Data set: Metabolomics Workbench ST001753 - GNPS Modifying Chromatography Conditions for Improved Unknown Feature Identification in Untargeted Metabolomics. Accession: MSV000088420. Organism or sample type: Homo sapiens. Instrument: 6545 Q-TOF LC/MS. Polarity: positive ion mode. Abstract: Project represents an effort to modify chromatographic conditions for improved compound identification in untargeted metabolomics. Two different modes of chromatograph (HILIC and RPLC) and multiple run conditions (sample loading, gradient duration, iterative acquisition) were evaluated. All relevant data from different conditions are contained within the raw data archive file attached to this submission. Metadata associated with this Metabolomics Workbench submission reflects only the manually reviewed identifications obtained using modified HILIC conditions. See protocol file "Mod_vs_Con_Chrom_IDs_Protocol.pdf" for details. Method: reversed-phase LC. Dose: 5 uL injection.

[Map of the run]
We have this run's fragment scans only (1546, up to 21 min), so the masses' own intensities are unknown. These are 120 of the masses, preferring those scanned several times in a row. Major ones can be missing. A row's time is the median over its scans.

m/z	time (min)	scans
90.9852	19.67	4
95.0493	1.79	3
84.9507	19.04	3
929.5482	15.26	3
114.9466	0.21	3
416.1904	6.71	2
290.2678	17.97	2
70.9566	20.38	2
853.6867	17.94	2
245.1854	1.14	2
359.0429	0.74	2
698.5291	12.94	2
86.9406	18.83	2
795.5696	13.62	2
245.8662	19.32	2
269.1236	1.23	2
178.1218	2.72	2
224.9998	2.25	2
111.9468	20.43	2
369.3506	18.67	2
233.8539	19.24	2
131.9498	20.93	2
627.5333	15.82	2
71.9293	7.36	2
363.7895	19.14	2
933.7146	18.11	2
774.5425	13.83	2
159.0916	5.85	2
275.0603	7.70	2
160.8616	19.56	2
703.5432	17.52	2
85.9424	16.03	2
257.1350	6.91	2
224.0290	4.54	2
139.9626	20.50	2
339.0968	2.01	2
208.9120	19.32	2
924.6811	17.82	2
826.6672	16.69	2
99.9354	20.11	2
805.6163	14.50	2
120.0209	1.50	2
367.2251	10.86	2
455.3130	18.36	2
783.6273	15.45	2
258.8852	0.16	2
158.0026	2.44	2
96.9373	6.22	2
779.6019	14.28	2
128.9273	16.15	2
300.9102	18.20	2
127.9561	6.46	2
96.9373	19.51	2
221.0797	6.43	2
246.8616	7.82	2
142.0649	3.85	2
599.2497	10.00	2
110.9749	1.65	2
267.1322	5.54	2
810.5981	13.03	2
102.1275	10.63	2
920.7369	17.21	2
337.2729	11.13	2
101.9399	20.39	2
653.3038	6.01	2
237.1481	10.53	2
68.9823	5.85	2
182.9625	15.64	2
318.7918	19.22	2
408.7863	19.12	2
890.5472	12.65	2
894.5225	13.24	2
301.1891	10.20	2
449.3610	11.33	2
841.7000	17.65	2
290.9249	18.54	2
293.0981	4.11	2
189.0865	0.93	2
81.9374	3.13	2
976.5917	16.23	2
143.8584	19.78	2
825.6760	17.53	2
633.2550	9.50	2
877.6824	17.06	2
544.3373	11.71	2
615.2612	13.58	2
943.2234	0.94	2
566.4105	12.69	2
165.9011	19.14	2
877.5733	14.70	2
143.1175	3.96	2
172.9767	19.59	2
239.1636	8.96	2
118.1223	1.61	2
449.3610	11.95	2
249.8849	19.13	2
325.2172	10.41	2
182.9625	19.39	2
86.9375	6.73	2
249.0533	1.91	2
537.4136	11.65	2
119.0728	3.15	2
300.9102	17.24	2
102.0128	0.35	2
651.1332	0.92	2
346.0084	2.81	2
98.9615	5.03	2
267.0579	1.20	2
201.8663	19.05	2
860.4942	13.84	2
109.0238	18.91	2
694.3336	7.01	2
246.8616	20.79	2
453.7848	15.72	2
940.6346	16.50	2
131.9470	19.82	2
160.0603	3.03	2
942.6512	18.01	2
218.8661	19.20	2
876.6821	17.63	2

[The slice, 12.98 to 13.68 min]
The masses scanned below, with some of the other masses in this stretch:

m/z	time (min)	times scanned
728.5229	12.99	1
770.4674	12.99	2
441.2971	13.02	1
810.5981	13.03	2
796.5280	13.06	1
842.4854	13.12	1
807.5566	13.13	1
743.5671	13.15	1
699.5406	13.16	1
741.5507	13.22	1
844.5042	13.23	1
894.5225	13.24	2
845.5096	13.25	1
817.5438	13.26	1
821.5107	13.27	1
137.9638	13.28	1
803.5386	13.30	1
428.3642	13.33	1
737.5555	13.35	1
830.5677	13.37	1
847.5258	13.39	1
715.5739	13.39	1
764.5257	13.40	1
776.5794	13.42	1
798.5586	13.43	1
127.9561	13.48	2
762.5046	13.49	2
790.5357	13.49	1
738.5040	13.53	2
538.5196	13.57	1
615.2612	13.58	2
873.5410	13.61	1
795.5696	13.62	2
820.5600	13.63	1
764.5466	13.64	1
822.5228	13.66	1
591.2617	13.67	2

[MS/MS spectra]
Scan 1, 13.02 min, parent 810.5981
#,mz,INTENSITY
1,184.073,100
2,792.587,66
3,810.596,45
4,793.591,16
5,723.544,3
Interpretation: phosphatidylcholine; PC 38:4; C46H84NO8P; [M+H]+.
Peaks: 184.073 = C5H15NO4P+; 792.587 = C46H83NO7P+ (H2O lost); 810.596 = C46H85NO8P+ precursor

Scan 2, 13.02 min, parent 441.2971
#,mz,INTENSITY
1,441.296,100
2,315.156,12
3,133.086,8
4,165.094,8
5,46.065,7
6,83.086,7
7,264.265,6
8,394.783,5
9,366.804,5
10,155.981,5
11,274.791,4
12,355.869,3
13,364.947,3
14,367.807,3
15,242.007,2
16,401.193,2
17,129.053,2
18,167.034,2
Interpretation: Ion formula probably C26H42NaO4+.

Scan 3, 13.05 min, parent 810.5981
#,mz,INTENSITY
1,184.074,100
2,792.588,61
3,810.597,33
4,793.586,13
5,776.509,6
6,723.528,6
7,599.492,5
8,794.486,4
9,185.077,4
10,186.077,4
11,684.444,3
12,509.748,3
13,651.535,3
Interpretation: phosphatidylcholine; PC 38:4; C46H84NO8P; [M+H]+. Only the total of carbons and double bonds is known.
Peaks: 723.528 = C42H76O7P+ (C4H9NO lost); 792.588 = C46H83NO7P+ (H2O lost); 810.597 = C46H85NO8P+ precursor

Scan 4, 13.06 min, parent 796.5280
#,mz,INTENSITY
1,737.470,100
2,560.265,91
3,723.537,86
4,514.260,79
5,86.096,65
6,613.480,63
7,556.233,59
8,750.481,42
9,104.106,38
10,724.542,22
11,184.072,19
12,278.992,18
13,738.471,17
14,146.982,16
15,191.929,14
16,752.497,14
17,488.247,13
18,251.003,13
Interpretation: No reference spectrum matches. No confident formula. Precursor loses C2H6O to 750.481. Small ions: 104.106 C5H14NO+, 86.096 C5H12N+.

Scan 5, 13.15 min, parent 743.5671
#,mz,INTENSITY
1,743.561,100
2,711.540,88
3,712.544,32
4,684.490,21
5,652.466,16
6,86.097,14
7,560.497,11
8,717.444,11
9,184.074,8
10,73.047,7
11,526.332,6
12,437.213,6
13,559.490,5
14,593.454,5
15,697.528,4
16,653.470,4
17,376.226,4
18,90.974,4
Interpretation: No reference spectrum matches. No confident formula. Precursor loses CH4O to 711.540, C3H9N to 684.490. Small ions: 86.097 C5H12N+.

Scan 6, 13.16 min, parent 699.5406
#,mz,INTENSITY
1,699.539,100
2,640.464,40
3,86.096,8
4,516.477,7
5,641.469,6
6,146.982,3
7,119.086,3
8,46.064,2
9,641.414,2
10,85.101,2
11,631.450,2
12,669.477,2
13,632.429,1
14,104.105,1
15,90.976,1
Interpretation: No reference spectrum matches. No confident formula. Precursor loses C3H9N to 640.464. Small ions: 119.086 C9H11+, 86.096 C5H12N+.

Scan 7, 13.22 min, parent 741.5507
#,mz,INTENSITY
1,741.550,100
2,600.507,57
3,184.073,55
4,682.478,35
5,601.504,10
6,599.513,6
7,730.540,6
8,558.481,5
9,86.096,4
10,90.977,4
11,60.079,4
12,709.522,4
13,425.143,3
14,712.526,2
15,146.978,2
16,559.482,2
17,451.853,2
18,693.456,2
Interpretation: Ion formula probably C41H78N2O7P+. (p = 0.58).
Peaks: 60.079 = C3H10N+; 86.096 = C5H12N+; 184.073 = C5H15NO4P+; 600.507 = C35H71NO4P+ (C6H7NO3 lost); 682.478 = C38H69NO7P+ (C3H9N lost); 709.522 = C40H74N2O6P+ (CH4O lost); 712.526 = C40H75NO7P+ (CH3N lost); 741.550 = C41H78N2O7P+ precursor

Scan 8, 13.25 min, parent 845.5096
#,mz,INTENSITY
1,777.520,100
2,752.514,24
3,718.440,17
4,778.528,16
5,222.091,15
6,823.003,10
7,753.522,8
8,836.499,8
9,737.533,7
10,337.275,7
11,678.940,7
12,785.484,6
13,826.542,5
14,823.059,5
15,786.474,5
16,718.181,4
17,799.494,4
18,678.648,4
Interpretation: Ion formula probably C46H79KO9P+. This ion alone may not settle the call.

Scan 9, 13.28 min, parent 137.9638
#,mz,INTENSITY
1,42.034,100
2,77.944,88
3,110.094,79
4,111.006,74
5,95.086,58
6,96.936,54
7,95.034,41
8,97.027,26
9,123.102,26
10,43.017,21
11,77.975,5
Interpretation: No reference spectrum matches. No confident formula.

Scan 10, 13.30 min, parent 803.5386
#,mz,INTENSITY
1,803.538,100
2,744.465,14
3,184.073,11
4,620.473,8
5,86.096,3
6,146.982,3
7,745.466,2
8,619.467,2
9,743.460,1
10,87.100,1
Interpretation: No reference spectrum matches. No confident formula. Precursor loses C3H9N to 744.465. Small ions: 86.096 C5H12N+.

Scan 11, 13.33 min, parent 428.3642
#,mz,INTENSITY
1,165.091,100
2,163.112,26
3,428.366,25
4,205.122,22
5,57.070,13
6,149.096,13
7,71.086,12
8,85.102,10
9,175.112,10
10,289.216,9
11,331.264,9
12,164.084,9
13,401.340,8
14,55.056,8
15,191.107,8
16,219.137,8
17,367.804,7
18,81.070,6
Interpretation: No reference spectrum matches. No confident formula. Small ions: 163.112 C11H15O+, 149.096 C10H13O+, 85.102 C6H13+, 81.070 C6H9+, 71.086 C5H11+, 57.070 C4H9+.

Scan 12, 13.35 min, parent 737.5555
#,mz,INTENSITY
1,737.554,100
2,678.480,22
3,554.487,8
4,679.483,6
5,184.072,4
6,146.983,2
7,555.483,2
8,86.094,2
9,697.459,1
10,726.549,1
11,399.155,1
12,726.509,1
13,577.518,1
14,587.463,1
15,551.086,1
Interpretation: Likely formula C40H79N2O6P ([M+Na]+, ion C40H79N2NaO6P+). (p = 0.94).
Peaks: 146.983 = C4H4O4P+; 678.480 = C37H70NNaO6P+ (C3H9N lost); 737.554 = C40H79N2NaO6P+ precursor

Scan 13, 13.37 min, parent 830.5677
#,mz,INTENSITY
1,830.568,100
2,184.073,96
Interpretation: The ion is C48H81NO8P+. (p = 0.95). Likely class: Glycerophospholipids.
Peaks: 184.073 = C5H15NO4P+; 830.568 = C48H81NO8P+ precursor

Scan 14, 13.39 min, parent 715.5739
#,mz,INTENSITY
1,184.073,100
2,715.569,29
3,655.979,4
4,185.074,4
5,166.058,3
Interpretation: Elutes with scan 12, and the two masses fit one molecule, C40H79N2O6P, as [M+Na]+ there and [M+H]+ here. sphingomyelin; SM 35:2;O2; C40H79N2O6P; [M+H]+.
Peaks: 184.073 = C5H15NO4P+; 715.569 = C40H80N2O6P+ precursor

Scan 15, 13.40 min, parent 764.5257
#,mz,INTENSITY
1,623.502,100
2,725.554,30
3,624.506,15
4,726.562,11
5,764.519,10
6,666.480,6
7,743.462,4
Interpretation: PE 38:6, C43H74NO8P, [M+H]+; phosphatidylethanolamine by its class-specific fragments.
Peaks: 623.502 = C41H67O4+ (C2H8NO4P lost); 666.480 = C38H69NO6P+ (C5H6O2 lost); 764.519 = C43H75NO8P+ precursor

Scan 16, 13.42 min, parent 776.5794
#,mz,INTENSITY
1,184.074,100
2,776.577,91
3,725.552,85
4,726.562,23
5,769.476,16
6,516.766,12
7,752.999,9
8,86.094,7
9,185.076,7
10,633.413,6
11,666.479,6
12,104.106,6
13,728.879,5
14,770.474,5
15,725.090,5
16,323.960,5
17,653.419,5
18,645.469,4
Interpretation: Probably PC 34:1;O, C42H82NO9P, as [M+H]+. (p = 0.75).
Peaks: 104.106 = C5H14NO+; 633.413 = C33H62O9P+ (C9H21N lost); 726.562 = C38H81NO9P+ (C4H2 lost); 776.577 = C42H83NO9P+ precursor

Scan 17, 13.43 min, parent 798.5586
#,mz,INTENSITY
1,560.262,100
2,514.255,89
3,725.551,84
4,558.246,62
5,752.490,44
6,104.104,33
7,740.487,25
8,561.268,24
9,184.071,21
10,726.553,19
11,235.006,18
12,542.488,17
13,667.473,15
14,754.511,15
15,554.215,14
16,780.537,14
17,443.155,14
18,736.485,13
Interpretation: Comes out with scan 16, and together they fit one molecule, C42H82NO9P, as [M+H]+ there and [M+Na]+ here. The ion is then C42H82NNaO9P+.

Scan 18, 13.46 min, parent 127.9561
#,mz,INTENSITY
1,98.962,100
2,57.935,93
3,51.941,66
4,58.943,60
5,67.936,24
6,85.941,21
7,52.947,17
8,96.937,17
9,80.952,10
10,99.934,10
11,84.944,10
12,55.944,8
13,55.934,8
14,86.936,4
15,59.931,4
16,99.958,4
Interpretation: Likely inorganic or metal-containing ion. (p = 0.80)

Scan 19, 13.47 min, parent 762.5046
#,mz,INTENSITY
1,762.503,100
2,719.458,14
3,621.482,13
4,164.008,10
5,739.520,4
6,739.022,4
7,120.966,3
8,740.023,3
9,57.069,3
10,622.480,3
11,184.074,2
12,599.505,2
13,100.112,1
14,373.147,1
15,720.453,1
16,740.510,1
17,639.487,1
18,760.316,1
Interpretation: Ion formula probably C41H74NNaO8P+. (p = 0.84). Likely class: Glycerophospholipids.
Peaks: 57.069 = C4H9+; 100.112 = C6H14N+; 164.008 = C2H8NNaO4P+; 639.487 = C39H69NaO3P+ (C2H5NO5 lost); 719.458 = C39H69NaO8P+ (C2H5N lost); 720.453 = C38H68NNaO8P+ (C3H6 lost); 762.503 = C41H74NNaO8P+ precursor

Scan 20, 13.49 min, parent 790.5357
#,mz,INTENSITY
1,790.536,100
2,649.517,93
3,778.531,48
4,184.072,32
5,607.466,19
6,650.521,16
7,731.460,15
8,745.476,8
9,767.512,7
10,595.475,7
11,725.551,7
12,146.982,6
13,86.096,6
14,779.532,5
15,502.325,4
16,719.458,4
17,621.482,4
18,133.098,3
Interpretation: Ion formula probably C45H77NO8P+. (p = 0.89). Likely class: Glycerophospholipids.
Peaks: 86.096 = C5H12N+; 184.072 = C5H15NO4P+; 502.325 = C26H49NO6P+; 649.517 = C43H69O4+ (C2H8NO4P lost); 719.458 = C41H68O8P+ (C4H9N lost); 731.460 = C42H68O8P+ (C3H9N lost); 745.476 = C43H70O8P+ (C2H7N lost); 790.536 = C45H77NO8P+ precursor

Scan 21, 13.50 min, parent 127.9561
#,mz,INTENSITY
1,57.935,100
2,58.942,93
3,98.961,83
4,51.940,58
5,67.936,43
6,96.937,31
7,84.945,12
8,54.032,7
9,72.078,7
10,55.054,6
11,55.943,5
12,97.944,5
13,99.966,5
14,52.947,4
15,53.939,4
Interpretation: Likely inorganic or metal-containing ion. (p = 0.80)

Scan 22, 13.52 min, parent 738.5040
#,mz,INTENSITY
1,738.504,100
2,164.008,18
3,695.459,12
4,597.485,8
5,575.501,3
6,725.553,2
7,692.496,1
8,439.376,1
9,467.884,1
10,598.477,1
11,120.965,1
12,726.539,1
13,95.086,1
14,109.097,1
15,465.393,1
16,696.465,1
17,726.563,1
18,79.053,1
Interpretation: Likely formula C39H74NO8P ([M+Na]+, ion C39H74NNaO8P+). (p = 0.90). Likely class: Glycerophospholipids.
Peaks: 164.008 = C2H8NNaO4P+; 465.393 = C29H53O4+; 692.496 = C38H72NNaO6P+ (CH2O2 lost); 695.459 = C37H69NaO8P+ (C2H5N lost); 738.504 = C39H74NNaO8P+ precursor

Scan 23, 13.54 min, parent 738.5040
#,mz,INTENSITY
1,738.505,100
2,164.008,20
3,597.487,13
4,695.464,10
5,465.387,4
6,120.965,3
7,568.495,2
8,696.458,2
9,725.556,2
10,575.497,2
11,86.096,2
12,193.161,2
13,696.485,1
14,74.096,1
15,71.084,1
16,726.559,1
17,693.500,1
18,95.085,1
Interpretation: Likely formula C39H74NO8P ([M+Na]+, ion C39H74NNaO8P+). (p = 0.89). Likely class: Glycerophospholipids.
Peaks: 71.084 = C5H11+; 74.096 = C4H12N+; 86.096 = C5H12N+; 95.085 = C7H11+; 164.008 = C2H8NNaO4P+; 465.387 = C27H54NaO4+; 696.458 = C36H68NNaO8P+ (C3H6 lost); 696.485 = C37H72NNaO7P+ (C2H2O lost); 738.505 = C39H74NNaO8P+ precursor

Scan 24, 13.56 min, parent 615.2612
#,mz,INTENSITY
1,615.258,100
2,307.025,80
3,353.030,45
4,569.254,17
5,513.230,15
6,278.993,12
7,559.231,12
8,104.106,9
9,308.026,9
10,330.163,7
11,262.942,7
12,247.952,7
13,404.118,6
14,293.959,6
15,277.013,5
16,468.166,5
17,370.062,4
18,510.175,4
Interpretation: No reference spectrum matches. No confident formula. Precursor loses CH2O2 to 569.254. Small ions: 104.106 C5H14NO+.

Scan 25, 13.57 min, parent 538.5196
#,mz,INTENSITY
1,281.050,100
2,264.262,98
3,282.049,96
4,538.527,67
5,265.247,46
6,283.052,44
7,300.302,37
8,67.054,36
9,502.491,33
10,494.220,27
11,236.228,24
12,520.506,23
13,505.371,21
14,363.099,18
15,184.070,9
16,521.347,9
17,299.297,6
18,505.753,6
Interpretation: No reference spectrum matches. No confident formula. Precursor loses H2O to 520.506. Small ions: 67.054 C5H7+.

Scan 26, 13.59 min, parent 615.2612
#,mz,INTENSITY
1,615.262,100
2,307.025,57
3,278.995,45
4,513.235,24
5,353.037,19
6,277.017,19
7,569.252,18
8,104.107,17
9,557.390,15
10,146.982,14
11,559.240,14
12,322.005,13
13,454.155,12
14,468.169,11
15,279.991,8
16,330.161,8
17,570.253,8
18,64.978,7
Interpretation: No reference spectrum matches. No confident formula. Precursor loses CH2O2 to 569.252. Small ions: 104.107 C5H14NO+.

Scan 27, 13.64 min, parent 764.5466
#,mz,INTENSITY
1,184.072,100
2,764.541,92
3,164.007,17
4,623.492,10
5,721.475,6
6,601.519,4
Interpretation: Probably PS 34:0, C40H78NO10P, as [M+H]+. (p = 0.80).
Peaks: 184.072 = C5H15NO4P+; 764.541 = C40H79NO10P+ precursor

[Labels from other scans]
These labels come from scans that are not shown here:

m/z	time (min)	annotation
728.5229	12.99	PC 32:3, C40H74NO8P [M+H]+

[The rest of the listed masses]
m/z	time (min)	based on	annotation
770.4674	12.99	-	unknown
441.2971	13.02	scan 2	tentatively C26H42NaO4+
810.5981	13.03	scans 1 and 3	PC 38:4, C46H84NO8P [M+H]+
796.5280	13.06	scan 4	unknown
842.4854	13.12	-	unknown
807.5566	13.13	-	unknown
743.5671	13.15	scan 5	unknown
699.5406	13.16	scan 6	unknown
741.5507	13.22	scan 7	tentatively C41H78N2O7P+
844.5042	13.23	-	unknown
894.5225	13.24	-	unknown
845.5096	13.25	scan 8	tentatively C46H79KO9P+
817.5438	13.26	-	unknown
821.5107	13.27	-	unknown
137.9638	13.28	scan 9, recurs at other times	unknown (perhaps background, or a peak's tail)
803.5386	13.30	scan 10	unknown
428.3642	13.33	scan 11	unknown
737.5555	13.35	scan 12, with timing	probably [M+Na]+ of the molecule that gives 715.5739 (SM 35:2;O2)
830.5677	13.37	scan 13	C48H81NO8P+
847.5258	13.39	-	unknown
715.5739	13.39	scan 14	SM 35:2;O2, C40H79N2O6P [M+H]+
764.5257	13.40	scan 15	PE 38:6, C43H74NO8P [M+H]+
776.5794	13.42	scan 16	likely PC 34:1;O, C42H82NO9P [M+H]+
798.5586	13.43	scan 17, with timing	probably [M+Na]+ of the molecule that gives 776.5794 (likely PC 34:1;O)
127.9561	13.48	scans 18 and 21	probably an inorganic or metal-containing ion
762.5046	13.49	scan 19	tentatively C41H74NNaO8P+
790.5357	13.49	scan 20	tentatively C45H77NO8P+
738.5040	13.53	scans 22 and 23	probably C39H74NO8P [M+Na]+
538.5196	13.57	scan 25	unknown
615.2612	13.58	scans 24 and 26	unknown
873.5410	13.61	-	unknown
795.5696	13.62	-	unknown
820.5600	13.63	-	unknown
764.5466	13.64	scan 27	likely PS 34:0, C40H78NO10P [M+H]+
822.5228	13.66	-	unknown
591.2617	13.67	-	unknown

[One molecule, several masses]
- At 13.39 min, 2 masses probably come from one molecule, SM 35:2;O2 (C40H79N2O6P): 715.5739 [M+H]+ and 737.5555 [M+Na]+.
- At 13.42 min, 2 masses probably come from one molecule, likely PC 34:1;O (C42H82NO9P): 776.5794 [M+H]+ and 798.5586 [M+Na]+.